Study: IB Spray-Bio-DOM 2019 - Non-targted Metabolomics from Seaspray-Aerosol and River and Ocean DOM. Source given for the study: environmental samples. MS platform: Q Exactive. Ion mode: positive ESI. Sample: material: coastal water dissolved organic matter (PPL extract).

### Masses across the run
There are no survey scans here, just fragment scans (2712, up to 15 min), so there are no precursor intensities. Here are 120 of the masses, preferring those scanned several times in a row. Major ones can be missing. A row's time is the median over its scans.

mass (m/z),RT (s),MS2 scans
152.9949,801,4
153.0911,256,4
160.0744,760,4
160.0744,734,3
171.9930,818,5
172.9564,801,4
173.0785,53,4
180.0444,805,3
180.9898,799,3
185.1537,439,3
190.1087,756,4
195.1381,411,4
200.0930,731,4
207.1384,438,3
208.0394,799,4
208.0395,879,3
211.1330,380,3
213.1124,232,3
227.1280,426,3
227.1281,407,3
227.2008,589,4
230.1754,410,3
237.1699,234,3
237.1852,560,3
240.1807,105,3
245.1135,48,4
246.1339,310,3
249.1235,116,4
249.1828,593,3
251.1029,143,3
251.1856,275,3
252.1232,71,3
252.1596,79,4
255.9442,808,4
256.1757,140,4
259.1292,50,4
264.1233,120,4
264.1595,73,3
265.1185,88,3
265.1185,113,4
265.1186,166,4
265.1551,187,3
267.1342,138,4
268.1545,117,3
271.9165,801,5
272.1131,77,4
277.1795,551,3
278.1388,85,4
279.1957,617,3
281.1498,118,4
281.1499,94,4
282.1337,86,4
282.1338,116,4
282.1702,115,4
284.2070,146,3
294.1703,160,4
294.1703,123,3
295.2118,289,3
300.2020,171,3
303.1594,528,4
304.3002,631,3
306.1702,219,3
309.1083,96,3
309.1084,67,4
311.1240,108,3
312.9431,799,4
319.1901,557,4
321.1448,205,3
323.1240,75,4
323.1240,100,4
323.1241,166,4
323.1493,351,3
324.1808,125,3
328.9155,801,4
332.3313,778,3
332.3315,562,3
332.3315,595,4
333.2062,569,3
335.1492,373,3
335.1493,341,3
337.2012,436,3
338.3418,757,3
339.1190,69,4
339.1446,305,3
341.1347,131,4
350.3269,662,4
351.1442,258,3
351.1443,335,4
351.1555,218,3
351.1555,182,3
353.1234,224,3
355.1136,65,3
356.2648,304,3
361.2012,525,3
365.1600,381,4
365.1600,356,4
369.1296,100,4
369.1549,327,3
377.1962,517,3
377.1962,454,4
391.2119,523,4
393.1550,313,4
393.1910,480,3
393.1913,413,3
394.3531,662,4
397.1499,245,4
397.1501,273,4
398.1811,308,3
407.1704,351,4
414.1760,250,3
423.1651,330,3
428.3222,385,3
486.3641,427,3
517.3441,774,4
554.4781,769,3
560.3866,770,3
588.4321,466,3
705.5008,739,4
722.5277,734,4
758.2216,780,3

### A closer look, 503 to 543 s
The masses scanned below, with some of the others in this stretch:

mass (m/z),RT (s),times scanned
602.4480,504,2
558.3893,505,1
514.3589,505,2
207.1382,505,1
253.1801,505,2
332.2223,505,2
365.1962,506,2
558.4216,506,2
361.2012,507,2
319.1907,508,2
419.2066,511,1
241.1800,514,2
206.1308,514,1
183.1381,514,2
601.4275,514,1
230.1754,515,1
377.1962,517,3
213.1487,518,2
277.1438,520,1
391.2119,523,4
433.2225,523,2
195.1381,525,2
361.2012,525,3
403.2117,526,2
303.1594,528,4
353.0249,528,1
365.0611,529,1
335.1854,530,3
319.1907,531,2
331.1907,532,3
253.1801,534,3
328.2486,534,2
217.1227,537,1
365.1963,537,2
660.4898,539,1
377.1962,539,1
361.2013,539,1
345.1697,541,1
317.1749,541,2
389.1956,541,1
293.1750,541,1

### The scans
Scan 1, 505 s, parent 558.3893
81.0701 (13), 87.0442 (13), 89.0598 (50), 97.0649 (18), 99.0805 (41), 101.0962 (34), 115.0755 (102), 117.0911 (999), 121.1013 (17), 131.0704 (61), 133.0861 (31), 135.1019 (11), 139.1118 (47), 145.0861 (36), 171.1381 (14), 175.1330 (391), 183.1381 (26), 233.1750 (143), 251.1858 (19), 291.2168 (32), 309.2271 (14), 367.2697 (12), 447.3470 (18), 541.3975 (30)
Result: By mass alone: 131.0704 C6H11O3+, 117.0911 C6H13O2+, 115.0755 C6H11O2+. No formula scored well. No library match.

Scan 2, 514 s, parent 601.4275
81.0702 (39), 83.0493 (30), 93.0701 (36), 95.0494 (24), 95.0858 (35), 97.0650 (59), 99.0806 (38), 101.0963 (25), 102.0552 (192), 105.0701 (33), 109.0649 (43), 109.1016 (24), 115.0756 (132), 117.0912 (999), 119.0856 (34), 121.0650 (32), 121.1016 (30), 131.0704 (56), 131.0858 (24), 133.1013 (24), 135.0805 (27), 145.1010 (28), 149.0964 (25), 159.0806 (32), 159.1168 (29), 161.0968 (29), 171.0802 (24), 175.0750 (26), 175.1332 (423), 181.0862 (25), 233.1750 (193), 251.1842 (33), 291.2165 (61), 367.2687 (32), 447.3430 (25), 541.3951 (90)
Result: By mass alone: 131.0704 C6H11O3+, 117.0912 C6H13O2+, 115.0756 C6H11O2+, 102.0552 C4H8NO2+, 97.0650 C6H9O+. No formula scored well. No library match.

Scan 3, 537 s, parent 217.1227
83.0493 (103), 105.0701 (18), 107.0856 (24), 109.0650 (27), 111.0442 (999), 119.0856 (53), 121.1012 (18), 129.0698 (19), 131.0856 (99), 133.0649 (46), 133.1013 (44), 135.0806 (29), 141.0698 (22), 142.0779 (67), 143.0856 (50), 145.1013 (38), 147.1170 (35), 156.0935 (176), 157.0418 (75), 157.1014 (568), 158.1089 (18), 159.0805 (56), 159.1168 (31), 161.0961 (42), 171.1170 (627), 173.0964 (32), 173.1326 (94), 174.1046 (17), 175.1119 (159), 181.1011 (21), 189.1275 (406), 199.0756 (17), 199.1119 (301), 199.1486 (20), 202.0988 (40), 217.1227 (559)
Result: Ion formula C14H17O2+; adduct and structure open.
Peak assignments: 217.1227 C14H17O2+ (precursor); 199.1119 C14H15O+ (H2O lost); 189.1275 C13H17O+ (CO lost); 175.1119 C12H15O+ (C2H2O lost); 173.1326 C13H17+ (CO2 lost); 171.1170 C13H15+ (CH2O2 lost); 161.0961 C11H13O+ (C3H4O lost); 159.0805 C11H11O+ (C3H6O lost); 157.1014 C12H13+ (C2H4O2 lost); 156.0935 C12H12+•; 143.0856 C11H11+ (C3H6O2 lost); 133.1013 C10H13+ (C4H4O2 lost); 133.0649 C9H9O+ (C5H8O lost); 131.0856 C10H11+ (C4H6O2 lost); 119.0856 C9H11+ (C5H6O2 lost); 111.0442 C6H7O2+; 83.0493 C5H7O+

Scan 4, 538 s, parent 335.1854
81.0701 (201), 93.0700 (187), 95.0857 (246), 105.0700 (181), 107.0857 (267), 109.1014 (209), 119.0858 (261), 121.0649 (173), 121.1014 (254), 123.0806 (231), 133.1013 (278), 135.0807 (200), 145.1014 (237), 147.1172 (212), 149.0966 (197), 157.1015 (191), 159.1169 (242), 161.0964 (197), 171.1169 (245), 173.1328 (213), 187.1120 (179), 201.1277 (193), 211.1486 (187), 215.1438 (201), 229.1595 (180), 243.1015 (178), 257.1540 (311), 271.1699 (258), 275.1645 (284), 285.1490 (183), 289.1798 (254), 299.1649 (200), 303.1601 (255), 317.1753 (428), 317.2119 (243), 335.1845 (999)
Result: Ion formula C19H27O5+; adduct and structure open.
Peak assignments: 335.1845 C19H27O5+ (precursor); 317.1753 C19H25O4+ (H2O lost); 303.1601 C18H23O4+ (CH4O lost); 299.1649 C19H23O3+ (2 H2O lost); 289.1798 C18H25O3+ (CH2O2 lost); 285.1490 C18H21O3+; 275.1645 C17H23O3+ (C2H4O2 lost); 271.1699 C18H23O2+ (CH2O2 + H2O lost); 257.1540 C17H21O2+ (C2H6O3 lost); 229.1595 C16H21O+; 215.1438 C15H19O+; 211.1486 C16H19+; 201.1277 C14H17O+; 187.1120 C13H15O+; 173.1328 C13H17+; 171.1169 C13H15+; 161.0964 C11H13O+; 159.1169 C12H15+; 157.1015 C12H13+; 149.0966 C10H13O+; 147.1172 C11H15+; 145.1014 C11H13+; 135.0807 C9H11O+; 133.1013 C10H13+; 123.0806 C8H11O+; 121.1014 C9H13+; 121.0649 C8H9O+; 119.0858 C9H11+; 109.1014 C8H13+; 107.0857 C8H11+; 105.0700 C8H9+; 95.0857 C7H11+; 93.0700 C7H9+; 81.0701 C6H9+

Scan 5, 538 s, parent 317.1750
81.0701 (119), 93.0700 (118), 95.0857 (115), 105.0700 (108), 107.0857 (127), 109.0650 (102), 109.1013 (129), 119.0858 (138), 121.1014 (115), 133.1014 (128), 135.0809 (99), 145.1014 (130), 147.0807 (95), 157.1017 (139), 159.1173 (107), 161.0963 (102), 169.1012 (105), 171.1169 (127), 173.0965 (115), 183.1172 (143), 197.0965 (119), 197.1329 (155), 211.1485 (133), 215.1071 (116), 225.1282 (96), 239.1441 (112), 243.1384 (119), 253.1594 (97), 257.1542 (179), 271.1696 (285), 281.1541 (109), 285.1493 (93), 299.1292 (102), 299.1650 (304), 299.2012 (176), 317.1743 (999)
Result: Ion formula C19H25O4+; adduct and structure open.
Peak assignments: 317.1743 C19H25O4+ (precursor); 299.1650 C19H23O3+ (H2O lost); 285.1493 C18H21O3+ (CH4O lost); 281.1541 C19H21O2+ (2 H2O lost); 271.1696 C18H23O2+ (CH2O2 lost); 257.1542 C17H21O2+ (C2H4O2 lost); 253.1594 C18H21O+ (CH2O2 + H2O lost); 243.1384 C16H19O2+ (C3H6O2 lost); 239.1441 C17H19O+ (C2H6O3 lost); 225.1282 C16H17O+ (C3H8O3 lost); 215.1071 C14H15O2+; 211.1485 C16H19+; 197.1329 C15H17+; 197.0965 C14H13O+; 183.1172 C14H15+; 173.0965 C12H13O+; 171.1169 C13H15+; 169.1012 C13H13+; 161.0963 C11H13O+; 159.1173 C12H15+; 157.1017 C12H13+; 147.0807 C10H11O+; 145.1014 C11H13+; 135.0809 C9H11O+; 133.1014 C10H13+; 121.1014 C9H13+; 119.0858 C9H11+; 109.1013 C8H13+; 109.0650 C7H9O+; 107.0857 C8H11+; 105.0700 C8H9+; 95.0857 C7H11+; 93.0700 C7H9+; 81.0701 C6H9+

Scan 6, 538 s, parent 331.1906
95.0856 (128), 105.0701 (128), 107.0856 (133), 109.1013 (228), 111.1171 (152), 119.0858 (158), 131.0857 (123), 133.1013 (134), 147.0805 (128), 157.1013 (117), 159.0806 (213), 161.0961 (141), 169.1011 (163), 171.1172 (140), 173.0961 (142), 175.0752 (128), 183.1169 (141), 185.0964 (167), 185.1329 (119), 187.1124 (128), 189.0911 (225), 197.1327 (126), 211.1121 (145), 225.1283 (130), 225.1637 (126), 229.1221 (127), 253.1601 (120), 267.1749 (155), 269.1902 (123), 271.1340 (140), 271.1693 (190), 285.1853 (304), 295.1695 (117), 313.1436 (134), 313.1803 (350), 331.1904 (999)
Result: Ion formula C20H27O4+; adduct and structure open.
Peak assignments: 331.1904 C20H27O4+ (precursor); 313.1803 C20H25O3+ (H2O lost); 295.1695 C20H23O2+ (2 H2O lost); 285.1853 C19H25O2+ (CH2O2 lost); 271.1693 C18H23O2+ (C2H4O2 lost); 271.1340 C17H19O3+ (C3H8O lost); 269.1902 C19H25O+ (CH2O3 lost); 267.1749 C19H23O+ (CH2O2 + H2O lost); 229.1221 C15H17O2+; 225.1637 C17H21+; 225.1283 C16H17O+; 211.1121 C15H15O+; 197.1327 C15H17+; 189.0911 C12H13O2+; 187.1124 C13H15O+; 185.1329 C14H17+; 185.0964 C13H13O+; 183.1169 C14H15+; 175.0752 C11H11O2+; 173.0961 C12H13O+; 171.1172 C13H15+; 169.1011 C13H13+; 161.0961 C11H13O+; 159.0806 C11H11O+; 157.1013 C12H13+; 147.0805 C10H11O+; 133.1013 C10H13+; 131.0857 C10H11+; 119.0858 C9H11+; 111.1171 C8H15+; 109.1013 C8H13+; 107.0856 C8H11+; 105.0701 C8H9+; 95.0856 C7H11+

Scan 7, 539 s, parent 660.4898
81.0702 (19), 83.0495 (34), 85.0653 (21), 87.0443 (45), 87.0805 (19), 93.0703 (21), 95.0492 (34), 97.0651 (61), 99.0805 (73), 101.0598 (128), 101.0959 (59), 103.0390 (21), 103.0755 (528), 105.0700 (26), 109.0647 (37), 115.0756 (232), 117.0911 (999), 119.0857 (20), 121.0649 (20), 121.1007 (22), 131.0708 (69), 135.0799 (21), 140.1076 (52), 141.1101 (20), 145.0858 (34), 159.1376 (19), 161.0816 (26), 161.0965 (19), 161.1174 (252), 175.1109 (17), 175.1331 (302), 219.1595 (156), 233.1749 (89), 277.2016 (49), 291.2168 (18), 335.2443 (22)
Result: Ion C32H70NO12+, likely [M+NH4]+ of C32H66O12; structure open.
Peak assignments: 277.2016 C14H29O5+; 233.1749 C12H25O4+; 219.1595 C11H23O4+; 175.1331 C9H19O3+; 161.1174 C8H17O3+; 131.0708 C6H11O3+; 117.0911 C6H13O2+; 115.0756 C6H11O2+; 103.0755 C5H11O2+; 101.0959 C6H13O+; 101.0598 C5H9O2+; 99.0805 C6H11O+; 97.0651 C6H9O+; 87.0443 C4H7O2+
Ranked candidates for C32H66O12 [M+NH4]+: CC(O)COC(C)COC(C)COC(C)COC(C)COC(C)COC(C)COC(C)COC(C)COC(C)COCCO (in silico): 8%; CC(CO)OCC(C)OCC(C)OCC(C)OCC(C)OCC(C)OCC(C)OCC(C)OCC(C)OCC(C)OCCO (in silico): 6%; CCOCC(O)COC(C)COC(C)COC(C)COC(C)COC(C)COC(C)COC(C)COC(C)COC(C)CO: 4%; none of these: 82%

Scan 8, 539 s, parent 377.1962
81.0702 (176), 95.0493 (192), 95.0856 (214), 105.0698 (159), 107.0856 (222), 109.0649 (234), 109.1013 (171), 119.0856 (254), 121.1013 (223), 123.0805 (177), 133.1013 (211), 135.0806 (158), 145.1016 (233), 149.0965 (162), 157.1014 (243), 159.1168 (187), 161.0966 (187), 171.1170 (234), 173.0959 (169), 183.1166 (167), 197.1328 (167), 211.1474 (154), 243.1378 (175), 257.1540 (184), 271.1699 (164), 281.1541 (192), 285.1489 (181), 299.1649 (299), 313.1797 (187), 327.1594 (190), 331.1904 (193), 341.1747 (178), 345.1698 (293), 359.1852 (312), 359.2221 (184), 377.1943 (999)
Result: Ion formula C21H29O6+; adduct and structure open.
Peak assignments: 377.1943 C21H29O6+ (precursor); 359.1852 C21H27O5+ (H2O lost); 345.1698 C20H25O5+ (CH4O lost); 341.1747 C21H25O4+ (2 H2O lost); 331.1904 C20H27O4+ (CH2O2 lost); 327.1594 C20H23O4+; 313.1797 C20H25O3+ (CH2O2 + H2O lost); 299.1649 C19H23O3+ (C2H6O3 lost); 285.1489 C18H21O3+ (C3H8O3 lost); 281.1541 C19H21O2+; 271.1699 C18H23O2+; 257.1540 C17H21O2+; 243.1378 C16H19O2+; 211.1474 C16H19+; 197.1328 C15H17+; 183.1166 C14H15+; 173.0959 C12H13O+; 171.1170 C13H15+; 161.0966 C11H13O+; 159.1168 C12H15+; 157.1014 C12H13+; 149.0965 C10H13O+; 145.1016 C11H13+; 135.0806 C9H11O+; 133.1013 C10H13+; 123.0805 C8H11O+; 121.1013 C9H13+; 119.0856 C9H11+; 109.1013 C8H13+; 109.0649 C7H9O+; 107.0856 C8H11+; 105.0698 C8H9+; 95.0856 C7H11+; 95.0493 C6H7O+; 81.0702 C6H9+

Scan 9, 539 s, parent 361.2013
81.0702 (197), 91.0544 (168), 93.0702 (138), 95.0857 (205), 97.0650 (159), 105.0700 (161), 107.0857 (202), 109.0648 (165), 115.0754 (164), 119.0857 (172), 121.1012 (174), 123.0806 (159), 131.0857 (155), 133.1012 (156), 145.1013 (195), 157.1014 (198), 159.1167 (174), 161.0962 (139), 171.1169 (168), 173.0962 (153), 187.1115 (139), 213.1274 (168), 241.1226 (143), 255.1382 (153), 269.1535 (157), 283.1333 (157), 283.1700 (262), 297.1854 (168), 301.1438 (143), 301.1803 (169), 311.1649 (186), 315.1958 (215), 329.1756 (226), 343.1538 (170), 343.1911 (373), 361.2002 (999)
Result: Ion formula C21H29O5+; adduct and structure open.
Peak assignments: 361.2002 C21H29O5+ (precursor); 343.1911 C21H27O4+ (H2O lost); 329.1756 C20H25O4+ (CH4O lost); 315.1958 C20H27O3+ (CH2O2 lost); 311.1649 C20H23O3+; 301.1803 C19H25O3+ (C2H4O2 lost); 301.1438 C18H21O4+ (C3H8O lost); 297.1854 C20H25O2+ (CH2O2 + H2O lost); 283.1700 C19H23O2+ (C2H6O3 lost); 283.1333 C18H19O3+; 269.1535 C18H21O2+ (C3H8O3 lost); 255.1382 C17H19O2+; 241.1226 C16H17O2+; 213.1274 C15H17O+; 187.1115 C13H15O+; 173.0962 C12H13O+; 171.1169 C13H15+; 161.0962 C11H13O+; 159.1167 C12H15+; 157.1014 C12H13+; 145.1013 C11H13+; 133.1012 C10H13+; 131.0857 C10H11+; 123.0806 C8H11O+; 121.1012 C9H13+; 119.0857 C9H11+; 115.0754 C6H11O2+; 109.0648 C7H9O+; 107.0857 C8H11+; 105.0700 C8H9+; 97.0650 C6H9O+; 95.0857 C7H11+; 93.0702 C7H9+; 91.0544 C7H7+; 81.0702 C6H9+

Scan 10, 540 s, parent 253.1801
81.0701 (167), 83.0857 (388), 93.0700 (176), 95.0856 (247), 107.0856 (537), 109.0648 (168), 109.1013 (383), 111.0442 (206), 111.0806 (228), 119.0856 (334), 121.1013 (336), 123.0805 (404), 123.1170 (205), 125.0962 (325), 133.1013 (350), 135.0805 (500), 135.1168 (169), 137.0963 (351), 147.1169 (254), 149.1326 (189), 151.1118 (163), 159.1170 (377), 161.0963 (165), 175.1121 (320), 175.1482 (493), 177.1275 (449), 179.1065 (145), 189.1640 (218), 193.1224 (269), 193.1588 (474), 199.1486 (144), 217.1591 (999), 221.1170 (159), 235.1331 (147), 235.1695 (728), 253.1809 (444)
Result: Ion formula C15H25O3+; adduct and structure open.
Peak assignments: 253.1809 C15H25O3+ (precursor); 235.1695 C15H23O2+ (H2O lost); 217.1591 C15H21O+ (2 H2O lost); 199.1486 C15H19+ (3 H2O lost); 193.1588 C13H21O+ (C2H4O2 lost); 193.1224 C12H17O2+ (C3H8O lost); 189.1640 C14H21+ (CH2O2 + H2O lost); 179.1065 C11H15O2+ (C4H10O lost); 177.1275 C12H17O+ (C3H8O2 lost); 175.1482 C13H19+ (C2H6O3 lost); 175.1121 C12H15O+; 159.1170 C12H15+; 151.1118 C10H15O+; 149.1326 C11H17+; 147.1169 C11H15+; 137.0963 C9H13O+; 135.1168 C10H15+; 135.0805 C9H11O+; 133.1013 C10H13+; 125.0962 C8H13O+; 123.1170 C9H15+; 123.0805 C8H11O+; 121.1013 C9H13+; 119.0856 C9H11+; 111.0806 C7H11O+; 111.0442 C6H7O2+; 109.1013 C8H13+; 109.0648 C7H9O+; 107.0856 C8H11+; 95.0856 C7H11+; 93.0700 C7H9+; 83.0857 C6H11+; 81.0701 C6H9+

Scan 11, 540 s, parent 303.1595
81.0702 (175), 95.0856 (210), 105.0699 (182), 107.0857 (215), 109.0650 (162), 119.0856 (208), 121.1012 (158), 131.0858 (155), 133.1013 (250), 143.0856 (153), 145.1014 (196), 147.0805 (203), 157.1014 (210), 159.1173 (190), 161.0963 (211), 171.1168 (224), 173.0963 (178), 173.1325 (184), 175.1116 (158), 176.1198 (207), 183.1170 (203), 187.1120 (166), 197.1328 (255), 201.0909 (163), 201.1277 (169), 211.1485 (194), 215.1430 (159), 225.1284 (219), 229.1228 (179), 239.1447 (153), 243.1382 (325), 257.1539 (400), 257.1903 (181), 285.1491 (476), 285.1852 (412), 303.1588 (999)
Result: Ion formula C18H23O4+; adduct and structure open.
Peak assignments: 303.1588 C18H23O4+ (precursor); 285.1491 C18H21O3+ (H2O lost); 257.1539 C17H21O2+ (CH2O2 lost); 243.1382 C16H19O2+ (C2H4O2 lost); 229.1228 C15H17O2+ (C3H6O2 lost); 225.1284 C16H17O+ (C2H6O3 lost); 215.1430 C15H19O+ (C3H4O3 lost); 211.1485 C16H19+ (C2H4O4 lost); 201.1277 C14H17O+; 201.0909 C13H13O2+; 197.1328 C15H17+; 187.1120 C13H15O+; 183.1170 C14H15+; 176.1198 C12H16O+•; 175.1116 C12H15O+; 173.1325 C13H17+; 173.0963 C12H13O+; 171.1168 C13H15+; 161.0963 C11H13O+; 159.1173 C12H15+; 157.1014 C12H13+; 147.0805 C10H11O+; 145.1014 C11H13+; 143.0856 C11H11+; 133.1013 C10H13+; 131.0858 C10H11+; 121.1012 C9H13+; 119.0856 C9H11+; 109.0650 C7H9O+; 107.0857 C8H11+; 105.0699 C8H9+; 95.0856 C7H11+; 81.0702 C6H9+

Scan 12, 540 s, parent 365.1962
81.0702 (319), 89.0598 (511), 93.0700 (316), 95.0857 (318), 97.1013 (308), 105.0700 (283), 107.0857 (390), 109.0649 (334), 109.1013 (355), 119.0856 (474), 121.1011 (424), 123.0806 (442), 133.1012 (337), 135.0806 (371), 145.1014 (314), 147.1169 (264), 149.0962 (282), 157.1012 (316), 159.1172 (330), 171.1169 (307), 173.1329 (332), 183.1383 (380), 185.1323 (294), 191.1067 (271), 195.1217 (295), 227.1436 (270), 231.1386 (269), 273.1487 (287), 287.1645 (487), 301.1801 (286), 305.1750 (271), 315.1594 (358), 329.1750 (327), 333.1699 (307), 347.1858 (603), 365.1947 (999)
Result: Ion C20H29O6+, likely [M+H]+ of C20H28O6; structure open.
Peak assignments: 365.1947 C20H29O6+ (precursor); 347.1858 C20H27O5+ (H2O lost); 333.1699 C19H25O5+ (CH4O lost); 329.1750 C20H25O4+ (2 H2O lost); 315.1594 C19H23O4+; 305.1750 C18H25O4+ (C2H4O2 lost); 301.1801 C19H25O3+ (CH2O2 + H2O lost); 287.1645 C18H23O3+ (C2H6O3 lost); 273.1487 C17H21O3+ (C3H8O3 lost); 231.1386 C15H19O2+; 227.1436 C16H19O+; 191.1067 C12H15O2+; 185.1323 C14H17+; 183.1383 C11H19O2+; 173.1329 C13H17+; 171.1169 C13H15+; 159.1172 C12H15+; 157.1012 C12H13+; 149.0962 C10H13O+; 147.1169 C11H15+; 145.1014 C11H13+; 135.0806 C9H11O+; 133.1012 C10H13+; 123.0806 C8H11O+; 121.1011 C9H13+; 119.0856 C9H11+; 109.1013 C8H13+; 109.0649 C7H9O+; 107.0857 C8H11+; 105.0700 C8H9+; 97.1013 C7H13+; 95.0857 C7H11+; 93.0700 C7H9+; 89.0598 C4H9O2+; 81.0702 C6H9+

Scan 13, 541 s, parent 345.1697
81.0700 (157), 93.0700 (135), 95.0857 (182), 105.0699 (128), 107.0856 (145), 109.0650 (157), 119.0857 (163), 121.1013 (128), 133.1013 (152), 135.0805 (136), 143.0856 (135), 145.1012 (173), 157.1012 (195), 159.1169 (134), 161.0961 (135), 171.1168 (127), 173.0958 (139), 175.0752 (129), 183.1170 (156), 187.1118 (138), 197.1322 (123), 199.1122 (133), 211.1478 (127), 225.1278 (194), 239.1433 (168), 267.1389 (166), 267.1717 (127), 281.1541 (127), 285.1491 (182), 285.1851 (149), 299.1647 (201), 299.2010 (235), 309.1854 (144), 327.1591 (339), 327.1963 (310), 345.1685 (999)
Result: Ion formula C20H25O5+; adduct and structure open.
Peak assignments: 345.1685 C20H25O5+ (precursor); 327.1591 C20H23O4+ (H2O lost); 299.1647 C19H23O3+ (CH2O2 lost); 285.1491 C18H21O3+ (C2H4O2 lost); 281.1541 C19H21O2+ (CH2O2 + H2O lost); 267.1389 C18H19O2+ (C2H6O3 lost); 239.1433 C17H19O+; 225.1278 C16H17O+; 211.1478 C16H19+; 199.1122 C14H15O+; 197.1322 C15H17+; 187.1118 C13H15O+; 183.1170 C14H15+; 175.0752 C11H11O2+; 173.0958 C12H13O+; 171.1168 C13H15+; 161.0961 C11H13O+; 159.1169 C12H15+; 157.1012 C12H13+; 145.1012 C11H13+; 143.0856 C11H11+; 135.0805 C9H11O+; 133.1013 C10H13+; 121.1013 C9H13+; 119.0857 C9H11+; 109.0650 C7H9O+; 107.0856 C8H11+; 105.0699 C8H9+; 95.0857 C7H11+; 93.0700 C7H9+; 81.0700 C6H9+

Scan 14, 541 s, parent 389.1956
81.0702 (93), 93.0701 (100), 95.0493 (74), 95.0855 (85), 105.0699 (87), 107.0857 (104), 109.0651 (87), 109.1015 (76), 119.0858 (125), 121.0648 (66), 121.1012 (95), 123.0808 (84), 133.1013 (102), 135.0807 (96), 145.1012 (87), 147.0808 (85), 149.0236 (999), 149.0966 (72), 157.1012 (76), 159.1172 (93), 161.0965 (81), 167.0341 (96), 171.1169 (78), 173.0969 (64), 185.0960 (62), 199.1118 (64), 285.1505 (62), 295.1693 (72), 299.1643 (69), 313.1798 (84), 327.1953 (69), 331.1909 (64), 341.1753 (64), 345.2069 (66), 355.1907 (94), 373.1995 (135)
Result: Ion formula C22H29O6+; adduct and structure open.
Peak assignments: 345.2069 C21H29O4+ (CO2 lost); 341.1753 C21H25O4+ (CH4O2 lost); 331.1909 C20H27O4+ (C2H2O2 lost); 327.1953 C21H27O3+ (CH2O3 lost); 313.1798 C20H25O3+ (C2H4O3 lost); 299.1643 C19H23O3+ (C3H6O3 lost); 295.1693 C20H23O2+ (C2H6O4 lost); 199.1118 C14H15O+; 185.0960 C13H13O+; 173.0969 C12H13O+; 171.1169 C13H15+; 167.0341 C8H7O4+; 161.0965 C11H13O+; 159.1172 C12H15+; 157.1012 C12H13+; 149.0966 C10H13O+; 149.0236 C8H5O3+; 147.0808 C10H11O+; 145.1012 C11H13+; 135.0807 C9H11O+; 133.1013 C10H13+; 123.0808 C8H11O+; 121.1012 C9H13+; 121.0648 C8H9O+; 119.0858 C9H11+; 109.1015 C8H13+; 109.0651 C7H9O+; 107.0857 C8H11+; 105.0699 C8H9+; 95.0855 C7H11+; 95.0493 C6H7O+; 93.0701 C7H9+; 81.0702 C6H9+

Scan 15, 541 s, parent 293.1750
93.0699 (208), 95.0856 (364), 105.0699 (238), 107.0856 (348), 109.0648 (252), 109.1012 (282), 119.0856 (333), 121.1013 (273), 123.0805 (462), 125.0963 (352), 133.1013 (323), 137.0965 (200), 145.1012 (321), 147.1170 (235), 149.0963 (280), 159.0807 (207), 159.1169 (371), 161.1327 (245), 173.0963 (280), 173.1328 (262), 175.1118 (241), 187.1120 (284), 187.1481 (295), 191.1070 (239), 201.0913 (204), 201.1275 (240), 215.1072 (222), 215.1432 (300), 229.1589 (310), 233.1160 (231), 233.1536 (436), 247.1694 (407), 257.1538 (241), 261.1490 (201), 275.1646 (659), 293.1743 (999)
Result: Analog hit: parthenolide | C=C1C(=O)OC2C1CCC(C)=CCCC1(C)OC21 | [M+H]+ | delta +44.0262 | +C2H4O. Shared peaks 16, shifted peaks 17. So [M+H]+ of C17H24O4. The link is tentative.
Peak assignments: 293.1743 C17H25O4+ (precursor); 275.1646 C17H23O3+ (H2O lost); 257.1538 C17H21O2+ (2 H2O lost); 247.1694 C16H23O2+ (CH2O2 lost); 233.1536 C15H21O2+ (C2H4O2 lost); 229.1589 C16H21O+ (CH2O2 + H2O lost); 215.1432 C15H19O+ (C2H6O3 lost); 215.1072 C14H15O2+; 201.1275 C14H17O+ (C3H8O3 lost); 191.1070 C12H15O2+; 187.1481 C14H19+; 187.1120 C13H15O+; 175.1118 C12H15O+; 173.0963 C12H13O+; 161.1327 C12H17+; 159.1169 C12H15+; 149.0963 C10H13O+; 147.1170 C11H15+; 145.1012 C11H13+; 137.0965 C9H13O+; 133.1013 C10H13+; 125.0963 C8H13O+; 123.0805 C8H11O+; 121.1013 C9H13+; 119.0856 C9H11+; 109.1012 C8H13+; 109.0648 C7H9O+; 107.0856 C8H11+; 105.0699 C8H9+; 95.0856 C7H11+; 93.0699 C7H9+

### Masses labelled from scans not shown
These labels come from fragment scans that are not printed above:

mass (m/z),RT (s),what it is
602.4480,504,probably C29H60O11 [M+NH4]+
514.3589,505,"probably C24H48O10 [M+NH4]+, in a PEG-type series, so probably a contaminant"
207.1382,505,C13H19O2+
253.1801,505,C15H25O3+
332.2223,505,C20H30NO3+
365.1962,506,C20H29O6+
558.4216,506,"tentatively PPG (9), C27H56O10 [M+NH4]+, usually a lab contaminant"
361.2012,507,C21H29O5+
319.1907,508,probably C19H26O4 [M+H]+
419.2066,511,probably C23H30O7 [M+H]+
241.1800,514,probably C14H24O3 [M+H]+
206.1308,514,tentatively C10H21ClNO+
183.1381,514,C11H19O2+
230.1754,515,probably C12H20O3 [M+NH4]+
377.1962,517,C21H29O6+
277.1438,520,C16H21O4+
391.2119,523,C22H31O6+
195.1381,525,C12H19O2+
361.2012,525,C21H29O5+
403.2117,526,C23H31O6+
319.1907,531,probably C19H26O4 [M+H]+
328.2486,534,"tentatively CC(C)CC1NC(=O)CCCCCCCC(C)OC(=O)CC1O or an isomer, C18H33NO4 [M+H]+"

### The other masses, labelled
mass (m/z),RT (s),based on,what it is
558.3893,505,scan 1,unknown
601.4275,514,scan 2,unknown
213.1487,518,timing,probably [M+H]+ of the molecule that gives 230.1754 (C12H20O3)
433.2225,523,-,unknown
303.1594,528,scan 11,C18H23O4+
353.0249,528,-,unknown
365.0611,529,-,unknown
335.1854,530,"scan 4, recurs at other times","C19H27O5+ (perhaps background, or a peak's tail)"
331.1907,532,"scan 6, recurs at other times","C20H27O4+ (perhaps background, or a peak's tail)"
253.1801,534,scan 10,C15H25O3+
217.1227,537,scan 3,C14H17O2+
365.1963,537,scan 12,probably C20H28O6 [M+H]+
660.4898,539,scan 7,probably C32H66O12 [M+NH4]+
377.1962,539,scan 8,C21H29O6+
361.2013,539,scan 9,C21H29O5+
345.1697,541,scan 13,C20H25O5+
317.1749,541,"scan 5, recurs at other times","C19H25O4+ (perhaps background, or a peak's tail)"
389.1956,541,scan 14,C22H29O6+
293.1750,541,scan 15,probably C17H24O4 [M+H]+

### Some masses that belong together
- At 515 s, 2 masses probably come from one molecule, C12H20O3: 230.1754 [M+NH4]+ and 213.1487 [M+H]+.